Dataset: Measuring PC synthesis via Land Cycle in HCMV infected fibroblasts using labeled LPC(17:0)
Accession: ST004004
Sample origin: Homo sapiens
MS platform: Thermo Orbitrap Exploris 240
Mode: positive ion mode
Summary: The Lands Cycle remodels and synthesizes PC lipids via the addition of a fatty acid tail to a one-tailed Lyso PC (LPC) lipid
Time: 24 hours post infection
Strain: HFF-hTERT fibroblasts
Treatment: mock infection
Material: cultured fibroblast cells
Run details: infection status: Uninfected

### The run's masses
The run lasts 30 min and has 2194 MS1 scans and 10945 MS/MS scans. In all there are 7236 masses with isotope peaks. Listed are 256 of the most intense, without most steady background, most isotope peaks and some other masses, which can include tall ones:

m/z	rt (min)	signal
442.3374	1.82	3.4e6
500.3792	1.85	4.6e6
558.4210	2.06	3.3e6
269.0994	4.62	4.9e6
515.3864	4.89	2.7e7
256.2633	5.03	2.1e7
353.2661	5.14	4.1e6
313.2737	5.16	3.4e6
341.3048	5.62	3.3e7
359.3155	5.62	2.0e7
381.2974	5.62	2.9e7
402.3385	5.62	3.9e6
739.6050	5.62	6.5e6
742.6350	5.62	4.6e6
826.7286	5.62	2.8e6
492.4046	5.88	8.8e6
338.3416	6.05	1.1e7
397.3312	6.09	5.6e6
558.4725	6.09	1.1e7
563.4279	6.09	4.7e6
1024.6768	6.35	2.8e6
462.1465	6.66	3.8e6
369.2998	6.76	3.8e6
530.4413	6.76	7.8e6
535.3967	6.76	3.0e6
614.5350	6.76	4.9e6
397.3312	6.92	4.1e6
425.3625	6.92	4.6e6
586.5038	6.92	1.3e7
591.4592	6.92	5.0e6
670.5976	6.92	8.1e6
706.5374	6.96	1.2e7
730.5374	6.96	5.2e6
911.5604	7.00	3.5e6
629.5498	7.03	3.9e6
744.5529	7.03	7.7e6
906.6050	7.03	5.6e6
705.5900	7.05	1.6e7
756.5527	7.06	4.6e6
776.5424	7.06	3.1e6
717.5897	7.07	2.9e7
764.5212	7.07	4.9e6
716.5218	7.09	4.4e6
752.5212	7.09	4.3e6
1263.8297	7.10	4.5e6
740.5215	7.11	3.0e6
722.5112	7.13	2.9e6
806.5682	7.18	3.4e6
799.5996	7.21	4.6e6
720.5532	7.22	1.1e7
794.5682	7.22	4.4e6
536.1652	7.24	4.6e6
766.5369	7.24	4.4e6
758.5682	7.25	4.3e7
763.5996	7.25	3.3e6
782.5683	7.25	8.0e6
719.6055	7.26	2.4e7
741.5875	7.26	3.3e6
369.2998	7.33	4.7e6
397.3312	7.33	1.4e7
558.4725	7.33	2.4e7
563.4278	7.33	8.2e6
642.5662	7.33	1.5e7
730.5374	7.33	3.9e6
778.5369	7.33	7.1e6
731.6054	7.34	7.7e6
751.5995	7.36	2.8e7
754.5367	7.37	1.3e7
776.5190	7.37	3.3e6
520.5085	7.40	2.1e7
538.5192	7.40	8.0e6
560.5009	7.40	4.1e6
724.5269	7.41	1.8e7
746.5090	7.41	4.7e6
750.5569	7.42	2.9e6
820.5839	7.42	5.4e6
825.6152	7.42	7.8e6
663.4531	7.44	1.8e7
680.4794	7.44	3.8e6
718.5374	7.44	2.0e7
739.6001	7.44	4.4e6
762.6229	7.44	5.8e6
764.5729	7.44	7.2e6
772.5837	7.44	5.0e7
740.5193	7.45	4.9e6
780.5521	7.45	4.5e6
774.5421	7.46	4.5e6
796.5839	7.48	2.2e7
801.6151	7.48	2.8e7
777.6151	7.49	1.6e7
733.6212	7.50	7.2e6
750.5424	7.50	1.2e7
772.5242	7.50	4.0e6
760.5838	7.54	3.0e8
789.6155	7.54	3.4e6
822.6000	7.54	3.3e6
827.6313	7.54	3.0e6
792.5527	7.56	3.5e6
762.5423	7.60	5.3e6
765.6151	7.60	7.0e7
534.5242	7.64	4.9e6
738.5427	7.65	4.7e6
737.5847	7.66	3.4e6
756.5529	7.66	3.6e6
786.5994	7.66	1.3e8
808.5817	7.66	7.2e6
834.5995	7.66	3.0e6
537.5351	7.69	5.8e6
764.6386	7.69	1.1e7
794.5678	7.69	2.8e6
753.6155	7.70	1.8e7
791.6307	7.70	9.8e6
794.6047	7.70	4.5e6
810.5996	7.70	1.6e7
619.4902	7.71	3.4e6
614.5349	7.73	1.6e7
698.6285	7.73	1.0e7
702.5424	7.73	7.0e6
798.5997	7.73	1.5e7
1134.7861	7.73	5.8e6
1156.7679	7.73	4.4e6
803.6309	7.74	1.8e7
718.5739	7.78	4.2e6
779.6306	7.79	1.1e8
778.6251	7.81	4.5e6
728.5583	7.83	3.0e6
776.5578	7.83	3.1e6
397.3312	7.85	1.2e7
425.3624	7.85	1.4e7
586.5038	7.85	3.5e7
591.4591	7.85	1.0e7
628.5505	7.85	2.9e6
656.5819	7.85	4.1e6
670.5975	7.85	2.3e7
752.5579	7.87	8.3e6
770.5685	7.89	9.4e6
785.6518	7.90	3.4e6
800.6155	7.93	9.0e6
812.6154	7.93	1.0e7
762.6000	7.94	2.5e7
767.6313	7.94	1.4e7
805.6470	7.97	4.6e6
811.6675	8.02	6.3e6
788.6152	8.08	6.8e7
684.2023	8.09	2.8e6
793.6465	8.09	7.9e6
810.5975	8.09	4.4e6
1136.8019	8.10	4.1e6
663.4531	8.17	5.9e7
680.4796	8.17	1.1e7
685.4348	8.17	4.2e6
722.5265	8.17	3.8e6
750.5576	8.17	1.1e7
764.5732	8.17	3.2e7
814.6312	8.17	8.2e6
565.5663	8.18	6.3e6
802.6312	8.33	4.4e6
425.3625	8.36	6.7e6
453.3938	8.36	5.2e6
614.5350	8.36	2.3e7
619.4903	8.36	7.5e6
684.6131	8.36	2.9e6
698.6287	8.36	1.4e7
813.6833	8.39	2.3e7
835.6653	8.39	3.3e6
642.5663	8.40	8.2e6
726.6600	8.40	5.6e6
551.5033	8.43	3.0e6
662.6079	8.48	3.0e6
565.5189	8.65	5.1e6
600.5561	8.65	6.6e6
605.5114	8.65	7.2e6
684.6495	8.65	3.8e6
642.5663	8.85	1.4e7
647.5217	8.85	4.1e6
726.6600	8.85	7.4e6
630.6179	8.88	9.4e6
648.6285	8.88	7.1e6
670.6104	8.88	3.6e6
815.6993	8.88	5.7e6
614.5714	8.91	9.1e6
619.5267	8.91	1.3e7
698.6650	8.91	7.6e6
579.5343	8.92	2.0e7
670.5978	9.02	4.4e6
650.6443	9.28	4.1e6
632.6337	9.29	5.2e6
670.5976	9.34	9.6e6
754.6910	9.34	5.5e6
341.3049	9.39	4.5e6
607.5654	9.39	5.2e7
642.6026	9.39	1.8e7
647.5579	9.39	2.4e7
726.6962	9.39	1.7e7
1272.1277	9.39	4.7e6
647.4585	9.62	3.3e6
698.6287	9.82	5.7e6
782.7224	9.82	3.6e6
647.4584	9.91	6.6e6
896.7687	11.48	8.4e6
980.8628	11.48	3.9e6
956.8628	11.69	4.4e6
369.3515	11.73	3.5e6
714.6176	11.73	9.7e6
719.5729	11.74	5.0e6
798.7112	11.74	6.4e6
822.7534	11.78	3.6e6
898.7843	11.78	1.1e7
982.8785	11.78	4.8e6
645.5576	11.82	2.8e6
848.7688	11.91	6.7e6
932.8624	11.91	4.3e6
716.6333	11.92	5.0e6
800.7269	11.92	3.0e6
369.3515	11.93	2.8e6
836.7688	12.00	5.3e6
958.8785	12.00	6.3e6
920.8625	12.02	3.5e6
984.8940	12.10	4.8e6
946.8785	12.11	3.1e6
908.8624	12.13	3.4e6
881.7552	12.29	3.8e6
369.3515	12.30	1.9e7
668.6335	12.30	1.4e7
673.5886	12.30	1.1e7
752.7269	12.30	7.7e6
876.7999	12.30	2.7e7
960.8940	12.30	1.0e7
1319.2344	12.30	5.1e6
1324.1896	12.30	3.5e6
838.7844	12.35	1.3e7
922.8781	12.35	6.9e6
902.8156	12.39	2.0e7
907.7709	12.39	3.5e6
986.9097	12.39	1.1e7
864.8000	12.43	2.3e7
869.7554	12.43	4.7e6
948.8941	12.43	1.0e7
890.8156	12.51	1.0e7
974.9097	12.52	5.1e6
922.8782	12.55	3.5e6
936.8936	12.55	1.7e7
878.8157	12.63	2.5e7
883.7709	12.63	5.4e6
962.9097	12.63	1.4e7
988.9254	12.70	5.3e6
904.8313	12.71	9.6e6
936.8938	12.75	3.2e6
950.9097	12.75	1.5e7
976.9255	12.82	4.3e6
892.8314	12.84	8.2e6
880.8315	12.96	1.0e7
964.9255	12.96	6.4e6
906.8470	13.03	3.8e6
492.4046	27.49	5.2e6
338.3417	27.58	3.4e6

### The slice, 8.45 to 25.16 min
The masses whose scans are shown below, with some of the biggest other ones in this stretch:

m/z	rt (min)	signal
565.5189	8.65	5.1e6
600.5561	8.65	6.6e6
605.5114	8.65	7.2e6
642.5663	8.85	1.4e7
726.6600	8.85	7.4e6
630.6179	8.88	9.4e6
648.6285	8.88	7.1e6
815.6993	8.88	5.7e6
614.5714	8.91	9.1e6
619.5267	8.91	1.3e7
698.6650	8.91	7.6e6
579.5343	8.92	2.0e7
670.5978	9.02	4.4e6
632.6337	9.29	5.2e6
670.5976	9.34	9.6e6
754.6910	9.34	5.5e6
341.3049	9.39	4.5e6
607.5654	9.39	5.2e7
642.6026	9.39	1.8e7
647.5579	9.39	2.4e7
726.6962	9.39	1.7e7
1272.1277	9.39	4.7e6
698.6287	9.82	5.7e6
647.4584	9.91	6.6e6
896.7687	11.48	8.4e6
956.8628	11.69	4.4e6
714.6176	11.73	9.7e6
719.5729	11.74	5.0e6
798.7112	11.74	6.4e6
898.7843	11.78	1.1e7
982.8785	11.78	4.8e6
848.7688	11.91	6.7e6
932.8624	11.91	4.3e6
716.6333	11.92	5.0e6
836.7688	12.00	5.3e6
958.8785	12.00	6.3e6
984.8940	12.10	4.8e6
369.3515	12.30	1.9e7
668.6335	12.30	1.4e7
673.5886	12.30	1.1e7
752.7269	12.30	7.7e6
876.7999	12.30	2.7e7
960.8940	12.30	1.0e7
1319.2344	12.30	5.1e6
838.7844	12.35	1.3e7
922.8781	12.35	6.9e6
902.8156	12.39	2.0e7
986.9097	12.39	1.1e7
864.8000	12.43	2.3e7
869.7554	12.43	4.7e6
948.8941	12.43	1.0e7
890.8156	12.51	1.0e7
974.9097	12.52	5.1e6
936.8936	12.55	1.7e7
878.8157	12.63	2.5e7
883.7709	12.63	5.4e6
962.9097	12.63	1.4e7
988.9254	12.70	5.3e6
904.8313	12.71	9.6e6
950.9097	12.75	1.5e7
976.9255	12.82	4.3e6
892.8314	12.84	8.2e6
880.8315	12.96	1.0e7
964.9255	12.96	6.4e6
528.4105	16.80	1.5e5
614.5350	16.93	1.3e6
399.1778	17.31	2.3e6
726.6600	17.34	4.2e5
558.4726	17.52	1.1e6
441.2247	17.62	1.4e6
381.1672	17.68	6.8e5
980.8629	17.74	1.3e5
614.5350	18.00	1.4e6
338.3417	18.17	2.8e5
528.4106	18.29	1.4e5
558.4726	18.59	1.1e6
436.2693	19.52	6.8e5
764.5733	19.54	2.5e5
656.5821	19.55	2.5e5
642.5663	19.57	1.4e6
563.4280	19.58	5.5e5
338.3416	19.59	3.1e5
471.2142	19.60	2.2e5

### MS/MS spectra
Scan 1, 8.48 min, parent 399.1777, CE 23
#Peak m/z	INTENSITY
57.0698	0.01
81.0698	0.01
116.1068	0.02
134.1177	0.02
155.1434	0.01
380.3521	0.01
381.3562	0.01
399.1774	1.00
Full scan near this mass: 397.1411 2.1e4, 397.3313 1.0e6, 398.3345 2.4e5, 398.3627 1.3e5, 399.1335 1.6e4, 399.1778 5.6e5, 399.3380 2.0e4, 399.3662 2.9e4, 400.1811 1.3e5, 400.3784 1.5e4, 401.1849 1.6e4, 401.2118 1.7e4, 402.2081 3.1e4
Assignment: Ion formula probably C21H28NaO6+. Another ion of the same compound would help confirm this.

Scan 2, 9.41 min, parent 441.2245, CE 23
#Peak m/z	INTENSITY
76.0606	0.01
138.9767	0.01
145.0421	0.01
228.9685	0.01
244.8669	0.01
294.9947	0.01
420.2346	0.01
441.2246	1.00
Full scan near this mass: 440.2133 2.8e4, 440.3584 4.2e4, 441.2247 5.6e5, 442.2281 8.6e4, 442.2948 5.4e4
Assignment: Ion formula probably C24H34NaO6+. Another ion of the same compound would help confirm this.

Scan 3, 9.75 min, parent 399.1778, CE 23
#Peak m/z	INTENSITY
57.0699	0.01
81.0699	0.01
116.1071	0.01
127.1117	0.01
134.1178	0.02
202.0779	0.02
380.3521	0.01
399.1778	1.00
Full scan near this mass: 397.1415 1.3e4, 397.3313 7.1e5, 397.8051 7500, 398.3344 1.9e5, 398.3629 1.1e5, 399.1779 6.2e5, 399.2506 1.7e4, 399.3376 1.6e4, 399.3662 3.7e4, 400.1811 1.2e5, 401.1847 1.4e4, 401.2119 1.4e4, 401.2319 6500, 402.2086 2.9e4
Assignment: Unassigned.

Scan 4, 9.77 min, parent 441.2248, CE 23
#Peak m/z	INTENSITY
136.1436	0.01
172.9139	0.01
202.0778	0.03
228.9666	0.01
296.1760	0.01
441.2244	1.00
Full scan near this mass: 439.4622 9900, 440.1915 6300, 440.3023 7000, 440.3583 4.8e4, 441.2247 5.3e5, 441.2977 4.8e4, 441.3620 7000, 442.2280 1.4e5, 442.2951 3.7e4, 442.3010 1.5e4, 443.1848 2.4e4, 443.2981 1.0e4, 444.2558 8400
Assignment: Ion formula probably C24H34NaO6+. Confidence 0.60.
Chance of each structure for C24H34O6 [M+Na]+:
- COCC(Cc1ccc(OC)c(OC)c1)C(COC)Cc1ccc(OC)c(OC)c1: 36%
- not listed: 64%
Peak formulas, by exact mass:
- 202.0778: C16H10+•
- 296.1760: C20H24O2+•
- 441.2244: C24H34NaO6+ (precursor)

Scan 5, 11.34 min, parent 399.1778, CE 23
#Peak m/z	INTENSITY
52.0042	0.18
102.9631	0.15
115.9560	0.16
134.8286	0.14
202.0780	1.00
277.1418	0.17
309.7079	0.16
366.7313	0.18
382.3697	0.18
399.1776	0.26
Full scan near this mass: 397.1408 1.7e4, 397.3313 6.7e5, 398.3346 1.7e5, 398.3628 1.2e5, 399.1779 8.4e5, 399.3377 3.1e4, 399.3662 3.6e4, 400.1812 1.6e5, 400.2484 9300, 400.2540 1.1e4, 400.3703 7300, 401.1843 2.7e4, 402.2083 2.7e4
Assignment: Ion formula probably C21H28NaO6+. Another ion of the same compound would help confirm this. Confidence 0.71.
Peak formulas, by exact mass:
- 202.0780: C16H10+•
- 277.1418: C14H22NaO4+
- 399.1776: C21H28NaO6+ (precursor)

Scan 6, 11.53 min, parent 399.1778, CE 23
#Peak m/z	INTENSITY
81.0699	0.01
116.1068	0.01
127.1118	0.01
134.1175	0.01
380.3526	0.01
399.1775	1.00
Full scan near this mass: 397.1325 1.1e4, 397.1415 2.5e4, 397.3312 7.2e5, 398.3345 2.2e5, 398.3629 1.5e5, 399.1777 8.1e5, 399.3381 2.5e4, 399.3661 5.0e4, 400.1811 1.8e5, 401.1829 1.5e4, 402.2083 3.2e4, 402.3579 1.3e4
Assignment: Ion formula probably C21H28NaO6+. Another ion of the same compound would help confirm this.

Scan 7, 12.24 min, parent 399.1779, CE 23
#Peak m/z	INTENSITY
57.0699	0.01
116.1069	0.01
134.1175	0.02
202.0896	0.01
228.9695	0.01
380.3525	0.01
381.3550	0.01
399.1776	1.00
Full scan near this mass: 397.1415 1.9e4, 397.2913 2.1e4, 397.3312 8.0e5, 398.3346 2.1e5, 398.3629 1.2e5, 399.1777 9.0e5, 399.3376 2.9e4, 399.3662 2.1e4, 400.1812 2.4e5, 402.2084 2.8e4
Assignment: Ion formula probably C21H28NaO6+. Another ion of the same compound would help confirm this.

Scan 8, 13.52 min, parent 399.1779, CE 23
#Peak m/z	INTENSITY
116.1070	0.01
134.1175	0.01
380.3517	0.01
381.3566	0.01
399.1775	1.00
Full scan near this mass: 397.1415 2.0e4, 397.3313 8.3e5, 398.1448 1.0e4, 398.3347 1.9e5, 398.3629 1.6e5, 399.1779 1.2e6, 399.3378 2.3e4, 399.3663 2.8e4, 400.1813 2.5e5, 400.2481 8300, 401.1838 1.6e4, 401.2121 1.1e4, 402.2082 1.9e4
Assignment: Ion formula probably C21H28NaO6+. Another ion of the same compound would help confirm this.

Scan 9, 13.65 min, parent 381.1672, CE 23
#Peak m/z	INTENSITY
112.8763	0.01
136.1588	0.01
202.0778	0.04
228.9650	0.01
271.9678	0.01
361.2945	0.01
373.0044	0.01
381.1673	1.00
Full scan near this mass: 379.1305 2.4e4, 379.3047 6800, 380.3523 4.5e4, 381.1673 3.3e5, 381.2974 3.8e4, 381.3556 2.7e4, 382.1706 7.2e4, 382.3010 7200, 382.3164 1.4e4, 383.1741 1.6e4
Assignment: Ion formula probably C21H26NaO5+. Another ion of the same compound would help confirm this.

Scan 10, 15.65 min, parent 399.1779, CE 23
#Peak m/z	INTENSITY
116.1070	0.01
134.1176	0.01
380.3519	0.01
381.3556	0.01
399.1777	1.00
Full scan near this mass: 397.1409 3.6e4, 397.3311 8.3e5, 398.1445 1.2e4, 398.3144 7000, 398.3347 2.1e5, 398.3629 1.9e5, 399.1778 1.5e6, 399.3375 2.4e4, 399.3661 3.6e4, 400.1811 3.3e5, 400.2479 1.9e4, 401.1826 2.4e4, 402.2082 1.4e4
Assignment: Ion formula probably C21H28NaO6+. Another ion of the same compound would help confirm this.

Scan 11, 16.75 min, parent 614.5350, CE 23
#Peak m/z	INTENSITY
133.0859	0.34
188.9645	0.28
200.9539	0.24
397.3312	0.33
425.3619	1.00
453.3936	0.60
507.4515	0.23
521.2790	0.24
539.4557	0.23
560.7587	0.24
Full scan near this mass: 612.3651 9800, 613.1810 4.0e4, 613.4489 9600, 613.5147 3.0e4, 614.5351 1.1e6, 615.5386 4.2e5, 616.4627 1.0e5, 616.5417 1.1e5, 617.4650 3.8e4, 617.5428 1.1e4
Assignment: Ion formula C36H72NO6+; adduct and structure open. Confidence 0.93.
Peak formulas, by exact mass:
- 397.3312: C24H45O4+
- 425.3619: C26H49O4+
- 453.3936: C28H53O4+

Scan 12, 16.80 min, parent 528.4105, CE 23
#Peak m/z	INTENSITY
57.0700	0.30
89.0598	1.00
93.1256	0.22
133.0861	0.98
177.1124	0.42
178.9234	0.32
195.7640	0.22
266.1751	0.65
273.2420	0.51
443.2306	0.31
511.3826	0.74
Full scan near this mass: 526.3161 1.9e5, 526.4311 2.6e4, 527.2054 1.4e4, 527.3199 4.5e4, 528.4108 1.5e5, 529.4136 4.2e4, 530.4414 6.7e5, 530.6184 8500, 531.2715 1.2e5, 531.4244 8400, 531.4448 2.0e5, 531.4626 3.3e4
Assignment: Ion formula C26H58NO9+; adduct and structure open. Confidence 0.98.
Peak formulas, by exact mass:
- 57.0700: C4H9+
- 89.0598: C4H9O2+
- 133.0861: C6H13O3+
- 177.1124: C8H17O4+
- 266.1751: C15H24NO3+
- 273.2420: C16H33O3+
- 511.3826: C26H55O9+

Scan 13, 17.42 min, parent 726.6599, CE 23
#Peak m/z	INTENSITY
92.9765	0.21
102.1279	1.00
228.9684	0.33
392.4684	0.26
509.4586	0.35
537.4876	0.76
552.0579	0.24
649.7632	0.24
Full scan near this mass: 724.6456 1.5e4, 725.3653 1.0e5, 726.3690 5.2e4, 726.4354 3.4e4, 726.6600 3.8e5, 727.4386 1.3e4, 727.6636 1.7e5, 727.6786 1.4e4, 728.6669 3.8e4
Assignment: Ion formula C44H88NO6+; adduct and structure open. Confidence 0.94.
Peak formulas, by exact mass:
- 537.4876: C34H65O4+

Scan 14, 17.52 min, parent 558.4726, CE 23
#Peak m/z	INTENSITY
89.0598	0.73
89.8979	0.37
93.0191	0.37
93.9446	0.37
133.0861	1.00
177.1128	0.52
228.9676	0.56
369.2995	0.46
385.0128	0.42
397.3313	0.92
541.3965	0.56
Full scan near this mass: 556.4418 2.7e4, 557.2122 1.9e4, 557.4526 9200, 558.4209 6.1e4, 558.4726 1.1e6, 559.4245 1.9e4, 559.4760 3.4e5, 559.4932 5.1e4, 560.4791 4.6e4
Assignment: Likely formula C32H60O6 ([M+NH4]+, ion C32H64NO6+). Confidence 0.96. Likely class: Glycerolipids.
Chance of each structure for C32H60O6 [M+NH4]+:
- 2,2-bis(octanoyloxymethyl)butyl decanoate, CCCCCCCCCC(=O)OCC(CC)(COC(=O)CCCCCCC)COC(=O)CCCCCCC: 9%
- not listed: 91%
Peak formulas, by exact mass:
- 93.0191: C2H5O4+
- 369.2995: C22H41O4+
- 397.3313: C24H45O4+

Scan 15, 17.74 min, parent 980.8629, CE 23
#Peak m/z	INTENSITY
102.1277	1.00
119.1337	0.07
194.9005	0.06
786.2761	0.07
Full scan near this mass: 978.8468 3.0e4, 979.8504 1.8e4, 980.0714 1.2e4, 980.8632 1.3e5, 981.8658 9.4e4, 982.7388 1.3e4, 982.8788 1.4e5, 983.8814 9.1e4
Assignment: Ion formula C63H114NO6+; adduct and structure open. Confidence 0.93.

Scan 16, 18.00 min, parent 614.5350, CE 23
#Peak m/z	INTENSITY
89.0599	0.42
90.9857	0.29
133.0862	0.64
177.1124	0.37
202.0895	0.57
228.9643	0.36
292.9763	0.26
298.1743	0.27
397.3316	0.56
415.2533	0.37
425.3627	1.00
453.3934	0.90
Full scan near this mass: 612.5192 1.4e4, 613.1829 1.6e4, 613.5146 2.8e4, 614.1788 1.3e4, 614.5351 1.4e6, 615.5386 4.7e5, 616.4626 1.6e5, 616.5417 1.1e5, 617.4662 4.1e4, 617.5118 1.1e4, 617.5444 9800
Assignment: Ion formula probably C36H72NO6+.
Peak formulas, by exact mass:
- 397.3316: C24H45O4+
- 425.3627: C26H49O4+
- 453.3934: C28H53O4+

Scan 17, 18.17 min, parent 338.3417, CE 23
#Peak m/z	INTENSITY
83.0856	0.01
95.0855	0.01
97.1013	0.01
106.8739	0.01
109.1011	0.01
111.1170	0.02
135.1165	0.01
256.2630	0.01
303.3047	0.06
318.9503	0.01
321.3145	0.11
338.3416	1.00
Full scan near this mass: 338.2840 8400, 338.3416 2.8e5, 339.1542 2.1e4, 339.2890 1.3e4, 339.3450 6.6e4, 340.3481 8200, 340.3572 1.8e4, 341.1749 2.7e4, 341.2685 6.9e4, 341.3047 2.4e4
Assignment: [M+H]+ of C22H43NO. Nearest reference: FA 22:1 amide; the fit is partial. The chain is known only by its carbons and double bonds.
Peak formulas, by exact mass:
- 83.0856: C6H11+
- 95.0855: C7H11+
- 97.1013: C7H13+
- 109.1011: C8H13+
- 111.1170: C8H15+
- 135.1165: C10H15+
- 256.2630: C16H34NO+
- 303.3047: C22H39+
- 321.3145: C22H41O+
- 338.3416: C22H44NO+ (precursor)

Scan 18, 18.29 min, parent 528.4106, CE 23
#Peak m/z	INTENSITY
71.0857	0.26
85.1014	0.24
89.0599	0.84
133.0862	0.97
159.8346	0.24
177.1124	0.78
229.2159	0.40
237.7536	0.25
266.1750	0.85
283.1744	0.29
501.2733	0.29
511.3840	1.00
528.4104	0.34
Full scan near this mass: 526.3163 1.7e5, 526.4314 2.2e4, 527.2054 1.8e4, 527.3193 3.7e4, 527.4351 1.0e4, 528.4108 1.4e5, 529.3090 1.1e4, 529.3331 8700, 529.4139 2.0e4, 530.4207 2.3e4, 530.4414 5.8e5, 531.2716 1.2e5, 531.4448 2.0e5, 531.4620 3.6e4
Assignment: Ion formula C26H58NO9+; adduct and structure open. Confidence 0.98.
Peak formulas, by exact mass:
- 71.0857: C5H11+
- 85.1014: C6H13+
- 89.0599: C4H9O2+
- 133.0862: C6H13O3+
- 177.1124: C8H17O4+
- 229.2159: C14H29O2+
- 266.1750: C15H24NO3+
- 283.1744: C12H27O7+
- 511.3840: C26H55O9+
- 528.4104: C26H58NO9+ (precursor)

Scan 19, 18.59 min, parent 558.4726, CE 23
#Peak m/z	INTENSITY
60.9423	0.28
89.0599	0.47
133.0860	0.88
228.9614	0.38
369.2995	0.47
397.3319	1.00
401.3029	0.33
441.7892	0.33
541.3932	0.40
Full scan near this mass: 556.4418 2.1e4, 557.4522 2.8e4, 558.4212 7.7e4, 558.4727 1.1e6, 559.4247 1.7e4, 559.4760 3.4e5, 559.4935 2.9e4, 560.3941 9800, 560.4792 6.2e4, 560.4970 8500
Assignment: Likely formula C32H60O6 ([M+NH4]+, ion C32H64NO6+). Confidence 0.98.
Chance of each structure for C32H60O6 [M+NH4]+:
- 2,2-bis(octanoyloxymethyl)butyl decanoate, CCCCCCCCCC(=O)OCC(CC)(COC(=O)CCCCCCC)COC(=O)CCCCCCC: 9%
- not listed: 91%
Peak formulas, by exact mass:
- 369.2995: C22H41O4+
- 397.3319: C24H45O4+

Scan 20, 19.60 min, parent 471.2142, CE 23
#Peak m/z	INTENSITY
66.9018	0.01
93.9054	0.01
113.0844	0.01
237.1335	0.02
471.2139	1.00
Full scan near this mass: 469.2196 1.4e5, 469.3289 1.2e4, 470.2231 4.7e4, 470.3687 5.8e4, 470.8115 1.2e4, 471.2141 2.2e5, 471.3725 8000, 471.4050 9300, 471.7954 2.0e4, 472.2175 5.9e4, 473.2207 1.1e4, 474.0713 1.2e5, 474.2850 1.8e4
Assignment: Ion formula probably C25H36KO6+.

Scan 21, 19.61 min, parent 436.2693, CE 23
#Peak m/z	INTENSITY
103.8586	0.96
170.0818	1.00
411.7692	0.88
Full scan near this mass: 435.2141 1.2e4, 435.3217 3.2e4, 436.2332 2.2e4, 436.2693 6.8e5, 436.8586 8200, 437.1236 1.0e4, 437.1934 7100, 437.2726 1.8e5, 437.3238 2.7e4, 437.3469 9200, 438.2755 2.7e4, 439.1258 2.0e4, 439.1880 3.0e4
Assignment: Ion formula probably C24H38NO6+.

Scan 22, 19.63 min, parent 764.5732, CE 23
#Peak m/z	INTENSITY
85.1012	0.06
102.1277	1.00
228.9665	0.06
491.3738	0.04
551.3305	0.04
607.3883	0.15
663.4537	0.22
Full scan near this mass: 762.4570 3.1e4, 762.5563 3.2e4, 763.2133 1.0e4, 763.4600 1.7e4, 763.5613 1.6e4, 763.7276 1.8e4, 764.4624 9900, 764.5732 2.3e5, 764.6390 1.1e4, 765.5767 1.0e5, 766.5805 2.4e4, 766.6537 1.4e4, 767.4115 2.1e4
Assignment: No annotation.

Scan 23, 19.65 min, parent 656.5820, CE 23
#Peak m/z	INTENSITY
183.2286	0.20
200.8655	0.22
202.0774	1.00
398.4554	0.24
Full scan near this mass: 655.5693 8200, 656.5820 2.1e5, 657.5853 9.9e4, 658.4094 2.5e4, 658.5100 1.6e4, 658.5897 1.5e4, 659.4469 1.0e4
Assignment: Ion formula probably C39H78NO6+.

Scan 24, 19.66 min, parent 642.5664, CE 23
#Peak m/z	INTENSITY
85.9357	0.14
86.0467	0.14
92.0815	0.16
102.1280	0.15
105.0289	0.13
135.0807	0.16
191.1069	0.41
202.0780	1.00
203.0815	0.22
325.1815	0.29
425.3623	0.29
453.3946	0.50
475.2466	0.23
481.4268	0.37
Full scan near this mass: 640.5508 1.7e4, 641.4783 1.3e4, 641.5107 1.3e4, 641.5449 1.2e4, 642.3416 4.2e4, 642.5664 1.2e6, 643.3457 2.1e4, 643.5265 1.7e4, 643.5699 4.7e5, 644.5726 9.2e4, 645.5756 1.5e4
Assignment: Ion formula C38H76NO6+; adduct and structure open.

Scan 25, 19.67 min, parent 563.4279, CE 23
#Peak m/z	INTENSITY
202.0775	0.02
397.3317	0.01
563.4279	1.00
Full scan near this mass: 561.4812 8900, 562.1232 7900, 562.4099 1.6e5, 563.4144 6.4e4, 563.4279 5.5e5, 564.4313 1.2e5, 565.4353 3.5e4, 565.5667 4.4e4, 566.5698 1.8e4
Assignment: Ion formula probably C32H60NaO6+.

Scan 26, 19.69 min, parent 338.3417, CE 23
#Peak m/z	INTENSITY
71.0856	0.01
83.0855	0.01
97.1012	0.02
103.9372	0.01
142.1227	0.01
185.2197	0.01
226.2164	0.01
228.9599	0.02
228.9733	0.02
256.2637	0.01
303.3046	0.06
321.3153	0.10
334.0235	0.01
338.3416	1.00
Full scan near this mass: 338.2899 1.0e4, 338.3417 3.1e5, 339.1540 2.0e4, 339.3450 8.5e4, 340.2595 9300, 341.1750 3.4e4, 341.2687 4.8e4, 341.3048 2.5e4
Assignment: A weak lead: FA 22:1 amide, C22H43NO, [M+H]+. Confidence 0.63.
Peak formulas, by exact mass:
- 71.0856: C5H11+
- 83.0855: C6H11+
- 97.1012: C7H13+
- 142.1227: C8H16NO+
- 226.2164: C14H28NO+
- 256.2637: C16H34NO+
- 303.3046: C22H39+
- 321.3153: C22H41O+
- 338.3416: C22H44NO+ (precursor)

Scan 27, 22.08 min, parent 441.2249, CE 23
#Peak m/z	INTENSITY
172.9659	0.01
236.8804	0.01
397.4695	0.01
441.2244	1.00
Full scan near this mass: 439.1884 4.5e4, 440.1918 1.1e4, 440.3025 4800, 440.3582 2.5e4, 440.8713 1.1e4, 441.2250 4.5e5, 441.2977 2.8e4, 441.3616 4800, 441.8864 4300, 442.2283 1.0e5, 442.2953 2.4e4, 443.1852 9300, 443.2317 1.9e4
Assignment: Ion formula probably C24H34NaO6+. This scan alone may not settle the call.

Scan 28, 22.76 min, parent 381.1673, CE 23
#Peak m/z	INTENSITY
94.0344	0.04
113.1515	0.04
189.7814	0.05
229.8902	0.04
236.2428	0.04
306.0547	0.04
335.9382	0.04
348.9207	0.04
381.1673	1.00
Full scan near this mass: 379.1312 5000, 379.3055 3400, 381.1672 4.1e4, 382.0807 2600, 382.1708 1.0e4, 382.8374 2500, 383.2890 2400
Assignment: Ion formula probably C21H26NaO5+.

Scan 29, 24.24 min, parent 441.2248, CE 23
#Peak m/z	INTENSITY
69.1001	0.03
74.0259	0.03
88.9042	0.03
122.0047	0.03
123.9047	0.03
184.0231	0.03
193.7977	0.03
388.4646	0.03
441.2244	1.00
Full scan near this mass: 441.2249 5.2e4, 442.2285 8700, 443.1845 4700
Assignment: Ion formula probably C24H34NaO6+. This scan alone may not settle the call.

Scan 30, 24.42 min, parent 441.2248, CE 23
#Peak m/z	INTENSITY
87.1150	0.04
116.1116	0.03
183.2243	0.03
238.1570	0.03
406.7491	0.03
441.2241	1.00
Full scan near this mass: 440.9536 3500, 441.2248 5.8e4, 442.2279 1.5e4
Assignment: Ion formula probably C24H34NaO6+.

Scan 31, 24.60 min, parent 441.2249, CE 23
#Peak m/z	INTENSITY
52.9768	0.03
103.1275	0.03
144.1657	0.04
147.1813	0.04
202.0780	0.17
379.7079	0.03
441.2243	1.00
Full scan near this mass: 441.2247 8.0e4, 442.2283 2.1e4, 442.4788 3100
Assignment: Ion formula probably C24H34NaO6+. Another ion of the same compound would help confirm this. Confidence 0.68.
Peak formulas, by exact mass:
- 202.0780: C16H10+•
- 441.2243: C24H34NaO6+ (precursor)

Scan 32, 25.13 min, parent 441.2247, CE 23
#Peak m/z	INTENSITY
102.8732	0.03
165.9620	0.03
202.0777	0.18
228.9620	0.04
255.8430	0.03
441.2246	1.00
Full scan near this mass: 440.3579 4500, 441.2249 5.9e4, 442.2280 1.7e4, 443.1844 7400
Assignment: Ion formula C24H34NaO6+; adduct and structure open. This scan alone may not settle the call. Confidence 0.90.
Chance of each structure for C24H34O6 [M+Na]+:
- COCC(Cc1ccc(OC)c(OC)c1)C(COC)Cc1ccc(OC)c(OC)c1: 24%
- not listed: 76%
Peak formulas, by exact mass:
- 202.0777: C16H10+•
- 441.2246: C24H34NaO6+ (precursor)

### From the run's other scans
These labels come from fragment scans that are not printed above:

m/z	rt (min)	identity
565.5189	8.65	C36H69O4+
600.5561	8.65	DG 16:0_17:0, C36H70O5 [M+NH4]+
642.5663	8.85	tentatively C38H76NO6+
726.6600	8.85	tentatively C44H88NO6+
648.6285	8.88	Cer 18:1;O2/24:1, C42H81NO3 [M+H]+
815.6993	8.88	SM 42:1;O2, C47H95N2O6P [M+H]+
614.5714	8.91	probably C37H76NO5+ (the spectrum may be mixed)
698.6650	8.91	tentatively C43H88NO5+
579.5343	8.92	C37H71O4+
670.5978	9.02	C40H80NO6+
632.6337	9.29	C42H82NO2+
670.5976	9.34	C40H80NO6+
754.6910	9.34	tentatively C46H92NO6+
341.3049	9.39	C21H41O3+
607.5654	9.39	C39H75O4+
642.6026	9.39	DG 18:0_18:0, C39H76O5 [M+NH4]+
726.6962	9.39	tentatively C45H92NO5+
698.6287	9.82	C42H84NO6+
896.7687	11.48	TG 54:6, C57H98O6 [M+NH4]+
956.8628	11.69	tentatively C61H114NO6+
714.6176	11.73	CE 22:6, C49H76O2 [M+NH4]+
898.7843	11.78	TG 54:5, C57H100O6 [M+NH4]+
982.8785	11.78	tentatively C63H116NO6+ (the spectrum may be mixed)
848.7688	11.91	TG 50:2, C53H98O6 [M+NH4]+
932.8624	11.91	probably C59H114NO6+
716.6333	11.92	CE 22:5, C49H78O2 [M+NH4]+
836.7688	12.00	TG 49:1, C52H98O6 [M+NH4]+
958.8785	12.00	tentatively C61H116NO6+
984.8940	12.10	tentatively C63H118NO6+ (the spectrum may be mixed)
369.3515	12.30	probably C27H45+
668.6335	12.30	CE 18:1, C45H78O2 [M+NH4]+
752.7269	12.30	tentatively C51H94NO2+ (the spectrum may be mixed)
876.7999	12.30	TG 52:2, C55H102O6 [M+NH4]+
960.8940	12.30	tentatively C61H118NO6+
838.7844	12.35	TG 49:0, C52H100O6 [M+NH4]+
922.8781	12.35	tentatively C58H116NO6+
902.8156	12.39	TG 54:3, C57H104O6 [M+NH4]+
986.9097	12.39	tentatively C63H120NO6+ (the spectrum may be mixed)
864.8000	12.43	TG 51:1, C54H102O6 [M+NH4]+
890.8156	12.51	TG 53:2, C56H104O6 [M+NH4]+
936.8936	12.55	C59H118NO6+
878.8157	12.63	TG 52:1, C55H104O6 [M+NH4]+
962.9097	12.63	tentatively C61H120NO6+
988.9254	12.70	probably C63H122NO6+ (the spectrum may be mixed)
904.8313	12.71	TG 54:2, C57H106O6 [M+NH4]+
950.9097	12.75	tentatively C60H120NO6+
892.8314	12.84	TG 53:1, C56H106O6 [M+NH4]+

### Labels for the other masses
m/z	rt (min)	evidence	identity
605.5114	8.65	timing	probably [M+Na]+ of the molecule that gives 600.5561 (DG 16:0_17:0)
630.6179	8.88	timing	probably [M+H-H2O]+ of the molecule that gives 648.6285 (Cer 18:1;O2/24:1)
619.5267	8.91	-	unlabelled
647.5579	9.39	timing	probably [M+Na]+ of the molecule that gives 642.6026 (DG 18:0_18:0)
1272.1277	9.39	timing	probably [2M+Na]+ of the molecule that gives 642.6026 (DG 18:0_18:0)
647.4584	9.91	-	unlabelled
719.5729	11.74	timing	probably [M+Na]+ of the molecule that gives 714.6176 (CE 22:6)
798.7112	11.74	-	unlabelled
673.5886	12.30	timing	probably [M+Na]+ of the molecule that gives 668.6335 (CE 18:1)
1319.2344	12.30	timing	probably [2M+NH4]+ of the molecule that gives 668.6335 (CE 18:1)
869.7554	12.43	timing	probably [M+Na]+ of the molecule that gives 864.8000 (TG 51:1)
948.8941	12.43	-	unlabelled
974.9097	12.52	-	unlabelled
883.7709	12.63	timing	probably [M+Na]+ of the molecule that gives 878.8157 (TG 52:1)
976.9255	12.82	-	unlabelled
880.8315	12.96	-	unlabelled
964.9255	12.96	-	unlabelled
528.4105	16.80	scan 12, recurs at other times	C26H58NO9+ (perhaps background, or a peak's tail)
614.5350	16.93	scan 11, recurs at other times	C36H72NO6+ (perhaps background, or a peak's tail)
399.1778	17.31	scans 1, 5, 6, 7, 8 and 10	tentatively C21H28NaO6+
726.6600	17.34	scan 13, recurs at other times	C44H88NO6+ (perhaps background, or a peak's tail)
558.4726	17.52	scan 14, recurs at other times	probably C32H60O6 [M+NH4]+ (perhaps background, or a peak's tail)
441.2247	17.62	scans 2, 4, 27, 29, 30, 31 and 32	tentatively C24H34NaO6+
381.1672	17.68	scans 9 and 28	tentatively C21H26NaO5+
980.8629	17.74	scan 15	C63H114NO6+
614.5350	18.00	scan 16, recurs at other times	tentatively C36H72NO6+ (perhaps background, or a peak's tail)
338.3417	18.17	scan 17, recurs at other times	tentatively FA 22:1 amide or an isomer, C22H43NO [M+H]+, usually a lab contaminant (perhaps background, or a peak's tail)
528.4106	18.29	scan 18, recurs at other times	C26H58NO9+ (perhaps background, or a peak's tail)
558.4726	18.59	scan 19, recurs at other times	probably C32H60O6 [M+NH4]+ (perhaps background, or a peak's tail)
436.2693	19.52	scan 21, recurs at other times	tentatively C24H38NO6+ (perhaps background, or a peak's tail)
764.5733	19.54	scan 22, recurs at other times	unlabelled (perhaps background, or a peak's tail)
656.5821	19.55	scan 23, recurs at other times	tentatively C39H78NO6+ (perhaps background, or a peak's tail)
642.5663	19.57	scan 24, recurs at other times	probably C38H76NO6+ (perhaps background, or a peak's tail)
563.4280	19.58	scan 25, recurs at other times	tentatively C32H60NaO6+ (perhaps background, or a peak's tail)
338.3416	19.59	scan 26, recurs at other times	tentatively FA 22:1 amide, C22H43NO [M+H]+, usually a lab contaminant (perhaps background, or a peak's tail)
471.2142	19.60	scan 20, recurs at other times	tentatively C25H36KO6+ (perhaps background, or a peak's tail)

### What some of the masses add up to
- At 8.65 min, 2 masses probably come from one molecule, DG 16:0_17:0 (C36H70O5): 600.5561 [M+NH4]+ and 605.5114 [M+Na]+.
- At 8.88 min, 2 masses probably come from one molecule, Cer 18:1;O2/24:1 (C42H81NO3): 648.6285 [M+H]+ and 630.6179 [M+H-H2O]+.
- At 9.39 min, 3 masses probably come from one molecule, DG 18:0_18:0 (C39H76O5): 642.6026 [M+NH4]+, 647.5579 [M+Na]+ and 1272.1277 [2M+Na]+.
- At 11.73 min, 2 masses probably come from one molecule, CE 22:6 (C49H76O2): 714.6176 [M+NH4]+ and 719.5729 [M+Na]+.
- At 12.30 min, 3 masses probably come from one molecule, CE 18:1 (C45H78O2): 668.6335 [M+NH4]+, 673.5886 [M+Na]+ and 1319.2344 [2M+NH4]+.
- At 12.43 min, 2 masses probably come from one molecule, TG 51:1 (C54H102O6): 864.8000 [M+NH4]+ and 869.7554 [M+Na]+.
- At 12.63 min, 2 masses probably come from one molecule, TG 52:1 (C55H104O6): 878.8157 [M+NH4]+ and 883.7709 [M+Na]+.